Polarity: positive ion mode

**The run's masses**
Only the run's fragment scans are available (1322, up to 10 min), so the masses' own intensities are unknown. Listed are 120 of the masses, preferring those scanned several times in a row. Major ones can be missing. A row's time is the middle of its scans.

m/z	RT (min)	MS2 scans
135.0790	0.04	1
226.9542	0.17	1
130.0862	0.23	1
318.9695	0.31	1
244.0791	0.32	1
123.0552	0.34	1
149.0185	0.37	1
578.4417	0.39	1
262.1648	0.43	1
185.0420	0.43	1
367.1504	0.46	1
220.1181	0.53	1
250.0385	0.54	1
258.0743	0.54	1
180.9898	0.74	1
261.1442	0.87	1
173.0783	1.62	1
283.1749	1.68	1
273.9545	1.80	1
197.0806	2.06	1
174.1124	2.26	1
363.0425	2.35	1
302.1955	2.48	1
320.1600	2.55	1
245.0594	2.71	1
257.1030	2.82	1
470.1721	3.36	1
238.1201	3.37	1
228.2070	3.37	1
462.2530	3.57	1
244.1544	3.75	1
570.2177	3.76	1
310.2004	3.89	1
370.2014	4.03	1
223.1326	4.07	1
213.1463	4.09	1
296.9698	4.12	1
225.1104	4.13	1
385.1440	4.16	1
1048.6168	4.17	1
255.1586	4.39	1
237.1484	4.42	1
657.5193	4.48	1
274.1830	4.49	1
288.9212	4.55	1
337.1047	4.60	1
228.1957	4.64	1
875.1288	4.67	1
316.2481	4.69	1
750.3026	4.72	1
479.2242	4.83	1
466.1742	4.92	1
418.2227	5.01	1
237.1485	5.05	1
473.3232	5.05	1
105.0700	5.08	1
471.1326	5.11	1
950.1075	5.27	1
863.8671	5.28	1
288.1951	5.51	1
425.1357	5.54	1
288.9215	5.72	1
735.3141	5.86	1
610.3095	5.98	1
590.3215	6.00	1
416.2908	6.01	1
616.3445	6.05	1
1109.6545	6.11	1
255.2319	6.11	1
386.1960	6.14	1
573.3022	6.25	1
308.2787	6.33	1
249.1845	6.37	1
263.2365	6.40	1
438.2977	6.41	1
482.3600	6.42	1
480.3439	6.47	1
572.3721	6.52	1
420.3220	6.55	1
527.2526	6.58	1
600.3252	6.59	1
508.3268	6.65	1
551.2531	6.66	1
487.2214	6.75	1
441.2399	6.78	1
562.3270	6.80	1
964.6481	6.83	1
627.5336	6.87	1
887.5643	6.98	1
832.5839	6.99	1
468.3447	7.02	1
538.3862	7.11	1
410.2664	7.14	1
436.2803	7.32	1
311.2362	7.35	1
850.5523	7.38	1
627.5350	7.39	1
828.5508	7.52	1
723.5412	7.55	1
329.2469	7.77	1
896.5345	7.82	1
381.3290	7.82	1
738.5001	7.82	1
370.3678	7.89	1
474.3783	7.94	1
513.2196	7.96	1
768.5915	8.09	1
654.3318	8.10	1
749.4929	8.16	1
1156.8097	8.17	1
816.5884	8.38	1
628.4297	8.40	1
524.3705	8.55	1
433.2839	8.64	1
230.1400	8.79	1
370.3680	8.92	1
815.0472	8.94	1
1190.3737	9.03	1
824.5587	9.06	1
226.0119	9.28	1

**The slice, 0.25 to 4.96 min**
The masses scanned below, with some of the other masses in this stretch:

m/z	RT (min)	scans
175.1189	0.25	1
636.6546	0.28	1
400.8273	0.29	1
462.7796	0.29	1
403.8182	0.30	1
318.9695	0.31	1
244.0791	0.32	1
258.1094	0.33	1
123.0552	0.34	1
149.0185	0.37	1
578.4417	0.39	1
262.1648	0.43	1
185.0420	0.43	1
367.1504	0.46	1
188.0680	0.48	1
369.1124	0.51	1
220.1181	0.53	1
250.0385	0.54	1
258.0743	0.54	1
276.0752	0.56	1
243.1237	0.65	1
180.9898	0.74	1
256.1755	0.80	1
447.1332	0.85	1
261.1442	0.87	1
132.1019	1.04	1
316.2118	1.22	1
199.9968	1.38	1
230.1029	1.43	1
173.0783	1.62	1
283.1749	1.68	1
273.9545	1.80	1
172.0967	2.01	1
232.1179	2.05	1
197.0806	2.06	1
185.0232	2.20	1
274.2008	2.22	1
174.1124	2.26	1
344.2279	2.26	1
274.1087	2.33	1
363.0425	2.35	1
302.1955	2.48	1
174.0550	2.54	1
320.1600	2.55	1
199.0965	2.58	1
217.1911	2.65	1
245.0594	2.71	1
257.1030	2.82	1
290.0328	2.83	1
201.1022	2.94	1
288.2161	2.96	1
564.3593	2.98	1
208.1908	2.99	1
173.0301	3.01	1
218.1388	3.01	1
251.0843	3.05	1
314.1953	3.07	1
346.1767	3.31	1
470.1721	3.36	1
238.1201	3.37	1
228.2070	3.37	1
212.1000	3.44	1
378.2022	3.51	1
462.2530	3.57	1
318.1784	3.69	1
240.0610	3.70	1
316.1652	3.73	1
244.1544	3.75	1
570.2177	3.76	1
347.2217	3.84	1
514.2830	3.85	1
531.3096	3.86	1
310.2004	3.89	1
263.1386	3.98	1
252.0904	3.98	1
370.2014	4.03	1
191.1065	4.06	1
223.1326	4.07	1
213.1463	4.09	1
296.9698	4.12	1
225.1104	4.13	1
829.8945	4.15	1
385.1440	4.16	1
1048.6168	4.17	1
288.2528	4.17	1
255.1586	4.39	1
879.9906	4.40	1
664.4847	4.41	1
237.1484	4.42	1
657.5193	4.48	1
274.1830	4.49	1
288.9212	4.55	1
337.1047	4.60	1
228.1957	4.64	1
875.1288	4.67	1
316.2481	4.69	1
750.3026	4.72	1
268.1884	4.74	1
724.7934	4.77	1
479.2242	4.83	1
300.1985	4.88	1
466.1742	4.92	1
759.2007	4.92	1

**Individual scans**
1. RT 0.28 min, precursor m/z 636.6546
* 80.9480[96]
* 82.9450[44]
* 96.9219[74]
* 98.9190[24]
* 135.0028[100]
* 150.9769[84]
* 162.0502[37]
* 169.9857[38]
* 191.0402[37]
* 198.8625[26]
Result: Reads as inorganic or metal-containing ion. Confidence 0.65.

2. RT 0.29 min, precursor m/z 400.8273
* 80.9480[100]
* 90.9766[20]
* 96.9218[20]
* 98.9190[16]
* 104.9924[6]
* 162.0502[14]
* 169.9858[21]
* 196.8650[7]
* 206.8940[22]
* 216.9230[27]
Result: Reads as inorganic or metal-containing ion. Confidence 0.80.

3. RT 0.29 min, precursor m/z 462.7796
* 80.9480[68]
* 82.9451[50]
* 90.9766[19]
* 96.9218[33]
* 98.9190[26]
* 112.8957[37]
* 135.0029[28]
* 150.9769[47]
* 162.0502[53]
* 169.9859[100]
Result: Reads as inorganic or metal-containing ion. Confidence 0.80.

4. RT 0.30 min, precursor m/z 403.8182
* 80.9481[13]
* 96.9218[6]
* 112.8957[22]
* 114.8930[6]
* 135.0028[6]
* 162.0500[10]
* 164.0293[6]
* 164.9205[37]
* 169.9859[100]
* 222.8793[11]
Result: Reads as inorganic or metal-containing ion. Confidence 0.80.

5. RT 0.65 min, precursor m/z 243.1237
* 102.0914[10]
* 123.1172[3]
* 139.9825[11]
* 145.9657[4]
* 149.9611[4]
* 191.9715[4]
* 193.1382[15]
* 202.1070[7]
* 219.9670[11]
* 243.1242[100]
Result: By mass alone: 123.1172 C9H15+, 102.0914 C5H12NO+.

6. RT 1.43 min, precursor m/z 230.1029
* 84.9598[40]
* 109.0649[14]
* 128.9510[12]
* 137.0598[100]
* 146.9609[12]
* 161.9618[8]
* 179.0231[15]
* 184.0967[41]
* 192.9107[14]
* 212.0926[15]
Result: Tentatively the lipid FA 8:2;O2 amide of glycine (C10H15NO5, [M+H]+). Confidence 0.69.
Assigned peaks:
m/z 109.0649 C7H9O+ (C3H7NO4 lost)
m/z 137.0598 C8H9O2+ (C2H7NO3 lost)
m/z 184.0967 C9H14NO3+ (CH2O2 lost)
m/z 212.0926 C10H14NO4+ (H2O lost)

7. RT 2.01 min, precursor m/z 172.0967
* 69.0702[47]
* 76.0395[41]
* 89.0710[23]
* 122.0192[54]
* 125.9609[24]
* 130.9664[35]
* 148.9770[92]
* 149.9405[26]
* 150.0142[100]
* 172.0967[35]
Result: Best ion formula, uncertain: C8H14NO3+. Some main peaks are unassigned, so the spectrum may be mixed.

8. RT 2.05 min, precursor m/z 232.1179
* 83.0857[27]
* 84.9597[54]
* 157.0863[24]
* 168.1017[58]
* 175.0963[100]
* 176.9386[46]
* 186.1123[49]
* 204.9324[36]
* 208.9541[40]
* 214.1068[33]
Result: [M+H]+ of C10H17NO5, probably Suberyl glycine, O=C(O)CCCCCCC(=O)NCC(=O)O. Confidence 0.89. Likely class: Carboxylic acids and derivatives.
Ranked candidates for C10H17NO5 [M+H]+:
Suberyl glycine, O=C(O)CCCCCCC(=O)NCC(=O)O: 0.89
not listed: 0.11
Assigned peaks:
m/z 83.0857 C6H11+ (C4H7NO5 lost)
m/z 157.0863 C8H13O3+ from *C(=O)CCCCCCC(=O)O
m/z 168.1017 C9H14NO2+ (CH2O2 + H2O lost)
m/z 175.0963 C8H15O4+ (C2H3NO lost)
m/z 186.1123 C9H16NO3+ (CH2O2 lost)
m/z 214.1068 C10H16NO4+ (H2O lost)

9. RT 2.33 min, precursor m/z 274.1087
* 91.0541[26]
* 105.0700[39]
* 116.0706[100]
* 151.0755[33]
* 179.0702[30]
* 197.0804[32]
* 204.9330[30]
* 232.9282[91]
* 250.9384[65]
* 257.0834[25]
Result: Precursor loses NH3 to 257.0834. By mass alone: 116.0706 C5H10NO2+, 105.0700 C8H9+, 91.0541 C7H7+. Often a marker: 91.0541 (benzyl or tropylium); isomers are possible.

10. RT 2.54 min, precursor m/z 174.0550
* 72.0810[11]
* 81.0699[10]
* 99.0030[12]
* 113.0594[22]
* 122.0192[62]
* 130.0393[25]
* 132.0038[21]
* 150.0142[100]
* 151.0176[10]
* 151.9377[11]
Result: The ion is C10H8NO2+. A better scan would help confirm this. Some main peaks are unassigned, so the spectrum may be mixed.

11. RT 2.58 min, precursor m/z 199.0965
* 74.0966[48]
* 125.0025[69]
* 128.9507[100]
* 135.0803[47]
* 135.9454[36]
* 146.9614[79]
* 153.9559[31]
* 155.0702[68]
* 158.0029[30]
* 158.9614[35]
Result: Likely formula C10H14O4 ([M+H]+, ion C10H15O4+). Some main peaks are unassigned, so the spectrum may be mixed.

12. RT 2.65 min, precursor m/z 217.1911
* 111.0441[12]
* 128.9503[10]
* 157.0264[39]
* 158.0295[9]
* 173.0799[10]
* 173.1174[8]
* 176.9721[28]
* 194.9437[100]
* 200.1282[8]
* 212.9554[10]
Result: Best ion formula, uncertain: C11H25N2O2+. Another ion of the same compound would help confirm this.

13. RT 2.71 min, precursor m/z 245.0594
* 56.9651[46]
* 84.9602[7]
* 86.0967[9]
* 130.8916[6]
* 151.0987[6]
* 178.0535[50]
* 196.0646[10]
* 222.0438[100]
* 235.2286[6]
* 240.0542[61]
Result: Reads as calcium adduct ion (CaC11H13N2O2+). Confidence 0.53.

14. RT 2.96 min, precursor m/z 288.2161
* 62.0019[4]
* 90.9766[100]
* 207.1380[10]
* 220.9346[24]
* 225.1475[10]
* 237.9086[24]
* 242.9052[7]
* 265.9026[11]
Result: Reads as inorganic or metal-containing ion. Confidence 0.80.

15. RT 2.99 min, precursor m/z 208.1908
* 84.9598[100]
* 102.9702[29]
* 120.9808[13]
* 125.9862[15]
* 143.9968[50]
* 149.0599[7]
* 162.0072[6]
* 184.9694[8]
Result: Best ion formula, uncertain: C10H26NO3+. The call may need more than this one scan. Some main peaks are unassigned, so the spectrum may be mixed.

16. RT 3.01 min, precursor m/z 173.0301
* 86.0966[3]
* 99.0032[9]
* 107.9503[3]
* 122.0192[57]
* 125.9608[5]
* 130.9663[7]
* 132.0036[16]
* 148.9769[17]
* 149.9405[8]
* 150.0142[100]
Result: Reads as inorganic or metal-containing ion. A better scan would help confirm this. Confidence 0.78.

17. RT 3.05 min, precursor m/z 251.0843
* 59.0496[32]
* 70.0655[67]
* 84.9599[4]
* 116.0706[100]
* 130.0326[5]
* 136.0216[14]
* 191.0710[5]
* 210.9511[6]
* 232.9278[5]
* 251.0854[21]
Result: [M+H]+ of C12H14N2O2S; best candidate, uncertain: 1-(phenylcarbamothioyl)pyrrolidine-2-carboxylic acid, O=C(O)C1CCCN1C(=S)Nc1ccccc1. Confidence 0.68. Likely class: Carboxylic acids and derivatives.
Ranked candidates for C12H14N2O2S [M+H]+:
1-(phenylcarbamothioyl)pyrrolidine-2-carboxylic acid, O=C(O)C1CCCN1C(=S)Nc1ccccc1: 0.68
not listed: 0.32
Assigned peaks:
m/z 59.0496 C3H7O+ (C9H8N2OS lost)
m/z 70.0655 C4H8N+ (C8H7NO2S lost)
m/z 116.0706 C5H10NO2+ (C7H5NS lost)
m/z 130.0326 C5H8NOS+ (C7H7NO lost)
m/z 136.0216 C7H6NS+ (C5H9NO2 lost)
m/z 251.0854 C12H15N2O2S+ (precursor)

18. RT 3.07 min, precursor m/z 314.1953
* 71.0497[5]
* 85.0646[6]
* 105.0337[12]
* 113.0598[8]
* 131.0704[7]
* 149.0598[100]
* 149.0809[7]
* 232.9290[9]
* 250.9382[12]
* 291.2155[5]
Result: Best ion formula, uncertain: C16H28NO5+. Confidence 0.54.
Ranked candidates for C16H24O5 [M+NH4]+:
2-[2-(2-propan-2-yloxyethoxy)ethoxy]ethyl benzoate, CC(C)OCCOCCOCCOC(=O)c1ccccc1: 0.09
2-[2-(2-propoxyethoxy)ethoxy]ethyl benzoate, CCCOCCOCCOCCOC(=O)c1ccccc1 (in silico): 0.08
not listed: 0.83
Assigned peaks:
m/z 71.0497 C4H7O+
m/z 85.0646 C5H9O+
m/z 105.0337 C7H5O+
m/z 113.0598 C6H9O2+
m/z 131.0704 C6H11O3+ (C10H17NO2 lost)
m/z 149.0598 C9H9O2+
m/z 149.0809 C6H13O4+ (C10H15NO lost)

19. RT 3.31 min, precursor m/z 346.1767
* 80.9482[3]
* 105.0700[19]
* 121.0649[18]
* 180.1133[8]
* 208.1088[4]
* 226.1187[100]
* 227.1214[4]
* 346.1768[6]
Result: By mass alone: 121.0649 C8H9O+, 105.0700 C8H9+. Candidate ion formulas, none certain: C18H24N3O4+, score 0.14.

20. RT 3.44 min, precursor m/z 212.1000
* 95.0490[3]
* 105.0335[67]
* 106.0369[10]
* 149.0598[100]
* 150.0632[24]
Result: [M+H]+ of C11H14O4, probably 2-(2-Hydroxyethoxy)ethyl benzoate, O=C(OCCOCCO)c1ccccc1. Confidence 0.77. Likely class: Benzene and substituted derivatives. What was isolated is the M+1 isotope of that ion.

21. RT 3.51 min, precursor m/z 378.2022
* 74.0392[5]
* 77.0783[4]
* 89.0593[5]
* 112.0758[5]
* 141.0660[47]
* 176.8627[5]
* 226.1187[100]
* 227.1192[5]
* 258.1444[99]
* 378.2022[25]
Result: Candidate ion formulas, none certain: C19H28N3O5+, score 0.63. Top candidate: [M+H]+ of C19H27N3O5. Assuming C19H28N3O5+: peaks explained: 258.1444 C11H20N3O4+, 226.1187 C10H16N3O3+, 141.0660 C6H9N2O2+, 112.0758 C6H10NO+.

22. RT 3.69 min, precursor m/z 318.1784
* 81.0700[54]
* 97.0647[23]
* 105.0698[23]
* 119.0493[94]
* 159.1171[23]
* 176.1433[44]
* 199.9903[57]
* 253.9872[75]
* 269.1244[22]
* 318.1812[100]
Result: By mass alone: 159.1171 C12H15+, 105.0698 C8H9+, 97.0647 C6H9O+, 81.0700 C6H9+.

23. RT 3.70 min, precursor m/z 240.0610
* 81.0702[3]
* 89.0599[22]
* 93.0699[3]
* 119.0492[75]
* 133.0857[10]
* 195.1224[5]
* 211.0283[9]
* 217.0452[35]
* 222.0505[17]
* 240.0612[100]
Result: Precursor loses H2O to 222.0505. By mass alone: 133.0857 C6H13O3+, 89.0599 C4H9O2+. Often a marker: 89.0599 (polyethylene glycol unit); isomers are possible.

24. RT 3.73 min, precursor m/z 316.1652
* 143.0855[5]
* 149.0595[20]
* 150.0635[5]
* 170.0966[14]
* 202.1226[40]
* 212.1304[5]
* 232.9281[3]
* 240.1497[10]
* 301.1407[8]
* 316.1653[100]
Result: Candidate ion formulas, none certain: C17H22N3O3+, score 0.75. Top candidate: [M+H]+ of C17H21N3O3. Assuming C17H22N3O3+: assigned ions: 240.1497 C15H18N3+, 202.1226 C13H16NO+, 170.0966 C12H12N+, 149.0595 C9H9O2+, 143.0855 C11H11+.

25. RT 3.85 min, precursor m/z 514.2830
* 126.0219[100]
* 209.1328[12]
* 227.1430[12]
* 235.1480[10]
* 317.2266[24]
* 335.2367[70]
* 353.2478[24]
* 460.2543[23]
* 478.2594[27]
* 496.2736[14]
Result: [M+H]+ of C26H43NO7S; best candidate, uncertain: 7-oxo-taurodeoxycholate, CC(CCC(=O)NCCS(=O)(=O)O)C1CCC2C3C(=O)CC4CC(O)CCC4(C)C3CC(O)C12C. Confidence 0.53. Likely class: Steroids and steroid derivatives.
Ranked candidates for C26H43NO7S [M+H]+:
7-oxo-taurodeoxycholate, CC(CCC(=O)NCCS(=O)(=O)O)C1CCC2C3C(=O)CC4CC(O)CCC4(C)C3CC(O)C12C: 0.53
not listed: 0.47
Assigned peaks:
m/z 126.0219 C2H8NO3S+
m/z 209.1328 C16H17+
m/z 227.1430 C16H19O+
m/z 235.1480 C18H19+
m/z 317.2266 C24H29+
m/z 335.2367 C24H31O+
m/z 353.2478 C24H33O2+
m/z 496.2736 C26H42NO6S+ (H2O lost)

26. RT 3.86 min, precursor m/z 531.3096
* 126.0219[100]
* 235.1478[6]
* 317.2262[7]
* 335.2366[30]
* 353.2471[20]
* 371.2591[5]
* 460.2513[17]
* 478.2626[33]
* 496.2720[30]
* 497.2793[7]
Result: Comes out with scan 25, and together they fit one molecule, C26H43NO7S, as [M+H]+ there and [M+NH4]+ here. The ion is then C26H47N2O7S+.
Ranked candidates for C26H43NO7S [M+NH4]+:
CC(CCC(=O)NCCS(=O)(=O)O)C1CCC2C3C(=O)C(O)C4CC(O)CCC4(C)C3CCC12C (in silico): 0.14
not listed: 0.86
Assigned peaks:
m/z 126.0219 C2H8NO3S+
m/z 371.2591 C24H35O3+
m/z 460.2513 C26H38NO4S+
m/z 478.2626 C26H40NO5S+ (2 H2O + NH3 lost)
m/z 496.2720 C26H42NO6S+ (H2O + NH3 lost)

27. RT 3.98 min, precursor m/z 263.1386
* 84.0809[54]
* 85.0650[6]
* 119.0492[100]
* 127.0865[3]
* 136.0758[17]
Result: Best ion formula, uncertain: C14H19N2O3+. The call may need more than this one scan. Confidence 0.80.
Assigned peaks:
m/z 84.0809 C5H10N+ (C9H9NO3 lost)
m/z 85.0650 C5H9O+ (C9H10N2O2 lost)
m/z 119.0492 C8H7O+ (C6H12N2O2 lost)
m/z 136.0758 C8H10NO+ (C6H9NO2 lost)

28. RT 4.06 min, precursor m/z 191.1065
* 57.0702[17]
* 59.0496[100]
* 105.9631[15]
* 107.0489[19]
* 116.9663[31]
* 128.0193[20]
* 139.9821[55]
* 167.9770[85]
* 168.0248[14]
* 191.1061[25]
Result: Best ion formula, uncertain: C12H15O2+. The call may need more than this one scan. Some main peaks are unassigned, so the spectrum may be mixed.

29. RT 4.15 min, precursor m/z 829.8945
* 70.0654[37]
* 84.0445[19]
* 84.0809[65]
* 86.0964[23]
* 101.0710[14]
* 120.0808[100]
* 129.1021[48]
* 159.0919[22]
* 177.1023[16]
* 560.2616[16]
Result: By mass alone: 159.0919 C10H11N2+, 129.1021 C6H13N2O+, 120.0808 C8H10N+, 101.0710 C4H9N2O+, 86.0964 C5H12N+, 84.0809 C5H10N+, 84.0445 C4H6NO+, 70.0654 C4H8N+. Often a marker: 159.0919 (tryptophan immonium), 120.0808 (phenylalanine immonium), 86.0964 (leucine or isoleucine immonium); isomers are possible.

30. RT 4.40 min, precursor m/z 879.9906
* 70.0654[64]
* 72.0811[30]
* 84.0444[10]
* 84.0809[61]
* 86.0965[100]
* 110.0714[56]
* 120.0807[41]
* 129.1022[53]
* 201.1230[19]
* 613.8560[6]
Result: By mass alone: 129.1022 C6H13N2O+, 120.0807 C8H10N+, 110.0714 C5H8N3+, 86.0965 C5H12N+, 84.0809 C5H10N+, 84.0444 C4H6NO+, 72.0811 C4H10N+, 70.0654 C4H8N+. Often a marker: 120.0807 (phenylalanine immonium), 110.0714 (histidine immonium), 86.0965 (leucine or isoleucine immonium); isomers are possible.

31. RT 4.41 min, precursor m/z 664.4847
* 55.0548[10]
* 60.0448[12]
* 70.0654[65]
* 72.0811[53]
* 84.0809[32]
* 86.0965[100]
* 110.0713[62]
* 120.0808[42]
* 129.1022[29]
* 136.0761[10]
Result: By mass alone: 136.0761 C8H10NO+, 129.1022 C6H13N2O+, 120.0808 C8H10N+, 110.0713 C5H8N3+, 86.0965 C5H12N+, 84.0809 C5H10N+, 72.0811 C4H10N+, 70.0654 C4H8N+, 60.0448 C2H6NO+, 55.0548 C4H7+. Often a marker: 120.0808 (phenylalanine immonium), 110.0713 (histidine immonium), 86.0965 (leucine or isoleucine immonium); isomers are possible.

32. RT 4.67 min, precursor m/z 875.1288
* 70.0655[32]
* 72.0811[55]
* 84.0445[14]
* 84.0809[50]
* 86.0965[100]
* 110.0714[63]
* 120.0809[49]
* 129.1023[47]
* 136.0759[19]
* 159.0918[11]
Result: By mass alone: 159.0918 C10H11N2+, 136.0759 C8H10NO+, 129.1023 C6H13N2O+, 120.0809 C8H10N+, 110.0714 C5H8N3+, 86.0965 C5H12N+, 84.0809 C5H10N+, 84.0445 C4H6NO+, 72.0811 C4H10N+, 70.0655 C4H8N+. Often a marker: 136.0759 (tyrosine immonium), 120.0809 (phenylalanine immonium), 110.0714 (histidine immonium); isomers are possible.

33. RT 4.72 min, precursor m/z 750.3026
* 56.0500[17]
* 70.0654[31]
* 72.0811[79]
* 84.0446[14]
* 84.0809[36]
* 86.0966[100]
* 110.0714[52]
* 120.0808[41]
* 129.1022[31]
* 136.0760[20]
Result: By mass alone: 136.0760 C8H10NO+, 129.1022 C6H13N2O+, 120.0808 C8H10N+, 110.0714 C5H8N3+, 86.0966 C5H12N+, 84.0809 C5H10N+, 84.0446 C4H6NO+, 72.0811 C4H10N+, 70.0654 C4H8N+, 56.0500 C3H6N+. Often a marker: 136.0760 (tyrosine immonium), 120.0808 (phenylalanine immonium), 110.0714 (histidine immonium); isomers are possible.

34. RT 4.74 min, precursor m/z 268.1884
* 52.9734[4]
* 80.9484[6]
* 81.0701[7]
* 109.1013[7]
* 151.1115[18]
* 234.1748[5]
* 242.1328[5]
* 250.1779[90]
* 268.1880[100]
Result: Precursor loses H2O to 250.1779. Candidate ion formulas, none certain: C13H27NNaO3+, score 0.25.

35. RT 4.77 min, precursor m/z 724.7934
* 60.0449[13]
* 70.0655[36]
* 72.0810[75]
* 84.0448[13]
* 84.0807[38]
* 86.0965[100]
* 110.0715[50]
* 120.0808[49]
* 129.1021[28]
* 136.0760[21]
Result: By mass alone: 136.0760 C8H10NO+, 129.1021 C6H13N2O+, 120.0808 C8H10N+, 110.0715 C5H8N3+, 86.0965 C5H12N+, 84.0807 C5H10N+, 84.0448 C4H6NO+, 72.0810 C4H10N+, 70.0655 C4H8N+, 60.0449 C2H6NO+. Often a marker: 136.0760 (tyrosine immonium), 120.0808 (phenylalanine immonium), 110.0715 (histidine immonium); isomers are possible.

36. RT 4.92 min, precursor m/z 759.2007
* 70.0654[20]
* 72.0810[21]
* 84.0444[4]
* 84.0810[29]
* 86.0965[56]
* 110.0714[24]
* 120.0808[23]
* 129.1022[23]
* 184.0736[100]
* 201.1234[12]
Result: By mass alone: 129.1022 C6H13N2O+, 120.0808 C8H10N+, 110.0714 C5H8N3+, 86.0965 C5H12N+, 84.0810 C5H10N+, 72.0810 C4H10N+, 70.0654 C4H8N+. Often a marker: 120.0808 (phenylalanine immonium), 110.0714 (histidine immonium), 84.0810 (lysine or pipecolate immonium); isomers are possible.

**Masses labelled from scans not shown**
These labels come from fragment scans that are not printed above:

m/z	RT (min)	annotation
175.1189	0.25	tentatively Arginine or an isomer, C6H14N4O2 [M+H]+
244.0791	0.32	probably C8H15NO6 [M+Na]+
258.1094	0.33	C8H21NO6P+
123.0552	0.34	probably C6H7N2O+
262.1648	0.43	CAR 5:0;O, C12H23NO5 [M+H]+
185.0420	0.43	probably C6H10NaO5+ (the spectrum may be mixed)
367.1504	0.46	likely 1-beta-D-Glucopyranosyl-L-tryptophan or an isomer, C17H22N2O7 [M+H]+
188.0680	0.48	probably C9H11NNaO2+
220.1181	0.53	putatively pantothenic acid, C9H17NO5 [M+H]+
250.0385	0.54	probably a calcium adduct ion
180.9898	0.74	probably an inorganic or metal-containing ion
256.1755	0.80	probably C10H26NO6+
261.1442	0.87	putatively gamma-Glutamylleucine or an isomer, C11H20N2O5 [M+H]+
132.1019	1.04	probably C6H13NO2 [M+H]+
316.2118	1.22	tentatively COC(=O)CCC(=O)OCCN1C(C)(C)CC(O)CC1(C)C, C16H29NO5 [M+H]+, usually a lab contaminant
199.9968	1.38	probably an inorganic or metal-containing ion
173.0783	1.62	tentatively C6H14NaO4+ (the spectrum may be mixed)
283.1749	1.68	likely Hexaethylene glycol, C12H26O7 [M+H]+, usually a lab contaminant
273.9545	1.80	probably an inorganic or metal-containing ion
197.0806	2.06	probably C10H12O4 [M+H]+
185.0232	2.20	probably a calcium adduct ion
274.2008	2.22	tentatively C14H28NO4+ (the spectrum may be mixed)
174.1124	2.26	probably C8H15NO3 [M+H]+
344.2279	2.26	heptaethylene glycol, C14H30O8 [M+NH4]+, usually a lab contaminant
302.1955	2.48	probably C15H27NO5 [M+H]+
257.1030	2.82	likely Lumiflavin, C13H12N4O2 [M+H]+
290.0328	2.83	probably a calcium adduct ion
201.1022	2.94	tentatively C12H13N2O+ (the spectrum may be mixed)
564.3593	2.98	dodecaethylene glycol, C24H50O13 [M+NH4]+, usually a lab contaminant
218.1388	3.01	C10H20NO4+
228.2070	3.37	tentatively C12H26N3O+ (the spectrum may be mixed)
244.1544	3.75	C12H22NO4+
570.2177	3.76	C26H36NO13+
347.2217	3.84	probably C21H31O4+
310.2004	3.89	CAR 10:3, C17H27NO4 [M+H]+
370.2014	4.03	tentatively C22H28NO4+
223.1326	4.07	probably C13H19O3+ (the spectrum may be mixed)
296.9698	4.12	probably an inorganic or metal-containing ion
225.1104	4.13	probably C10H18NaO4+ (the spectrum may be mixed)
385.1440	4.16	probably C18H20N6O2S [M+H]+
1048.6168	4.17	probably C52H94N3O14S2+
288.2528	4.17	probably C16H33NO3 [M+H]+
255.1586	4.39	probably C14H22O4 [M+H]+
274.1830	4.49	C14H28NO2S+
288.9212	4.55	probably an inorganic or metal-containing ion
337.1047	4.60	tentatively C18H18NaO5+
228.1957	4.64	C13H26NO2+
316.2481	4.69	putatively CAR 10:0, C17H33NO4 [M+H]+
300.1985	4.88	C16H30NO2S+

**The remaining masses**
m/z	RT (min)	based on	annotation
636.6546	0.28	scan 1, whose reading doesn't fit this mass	no label
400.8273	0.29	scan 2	probably an inorganic or metal-containing ion
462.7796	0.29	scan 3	probably an inorganic or metal-containing ion
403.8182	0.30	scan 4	probably an inorganic or metal-containing ion
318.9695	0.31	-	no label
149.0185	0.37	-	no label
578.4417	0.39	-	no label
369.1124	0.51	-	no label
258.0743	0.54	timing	probably [M+K]+ of the molecule that gives 220.1181 (putatively pantothenic acid)
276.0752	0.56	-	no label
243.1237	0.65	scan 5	no label
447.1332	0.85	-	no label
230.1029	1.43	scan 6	tentatively FA 8:2;O2 amide of glycine, C10H15NO5 [M+H]+
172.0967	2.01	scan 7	tentatively C8H14NO3+ (the spectrum may be mixed)
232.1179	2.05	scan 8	likely Suberyl glycine, C10H17NO5 [M+H]+
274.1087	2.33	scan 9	no label
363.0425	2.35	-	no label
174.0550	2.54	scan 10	probably C10H8NO2+ (the spectrum may be mixed)
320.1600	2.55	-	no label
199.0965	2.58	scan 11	probably C10H14O4 [M+H]+ (the spectrum may be mixed)
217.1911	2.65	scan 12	tentatively C11H25N2O2+
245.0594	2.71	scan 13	probably a calcium adduct ion
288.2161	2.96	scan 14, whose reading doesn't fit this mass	no label
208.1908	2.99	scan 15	tentatively C10H26NO3+ (the spectrum may be mixed)
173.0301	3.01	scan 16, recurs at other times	probably an inorganic or metal-containing ion (perhaps background, or a peak's tail)
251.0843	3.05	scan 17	tentatively 1-(phenylcarbamothioyl)pyrrolidine-2-carboxylic acid, C12H14N2O2S [M+H]+
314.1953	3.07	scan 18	tentatively C16H28NO5+
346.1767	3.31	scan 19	no label
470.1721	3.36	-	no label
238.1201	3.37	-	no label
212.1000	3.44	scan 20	perhaps an isotope peak of C11H15O4+
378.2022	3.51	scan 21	no label
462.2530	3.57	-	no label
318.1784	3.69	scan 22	no label
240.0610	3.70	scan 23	no label
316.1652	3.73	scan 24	no label
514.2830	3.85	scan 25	tentatively 7-oxo-taurodeoxycholate, C26H43NO7S [M+H]+
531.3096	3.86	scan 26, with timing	probably [M+NH4]+ of the molecule that gives 514.2830 (tentatively 7-oxo-taurodeoxycholate)
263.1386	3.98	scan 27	tentatively C14H19N2O3+
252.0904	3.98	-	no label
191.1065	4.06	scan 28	tentatively C12H15O2+ (the spectrum may be mixed)
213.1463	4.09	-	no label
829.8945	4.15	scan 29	no label
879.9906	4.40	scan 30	no label
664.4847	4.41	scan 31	no label
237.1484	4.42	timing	probably [M+H-H2O]+ of the molecule that gives 255.1586 (C14H22O4)
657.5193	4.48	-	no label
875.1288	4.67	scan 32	no label
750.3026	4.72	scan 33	no label
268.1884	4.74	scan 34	no label
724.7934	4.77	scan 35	no label
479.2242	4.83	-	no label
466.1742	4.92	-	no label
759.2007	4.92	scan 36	no label

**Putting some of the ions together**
- At 0.53 min, 2 masses probably come from one molecule, putatively pantothenic acid (C9H17NO5): 220.1181 [M+H]+ and 258.0743 [M+K]+.
- At 3.85 min, 2 masses probably come from one molecule, tentatively 7-oxo-taurodeoxycholate (C26H43NO7S): 514.2830 [M+H]+ and 531.3096 [M+NH4]+.
- At 4.39 min, 2 masses probably come from one molecule, C14H22O4: 255.1586 [M+H]+ and 237.1484 [M+H-H2O]+.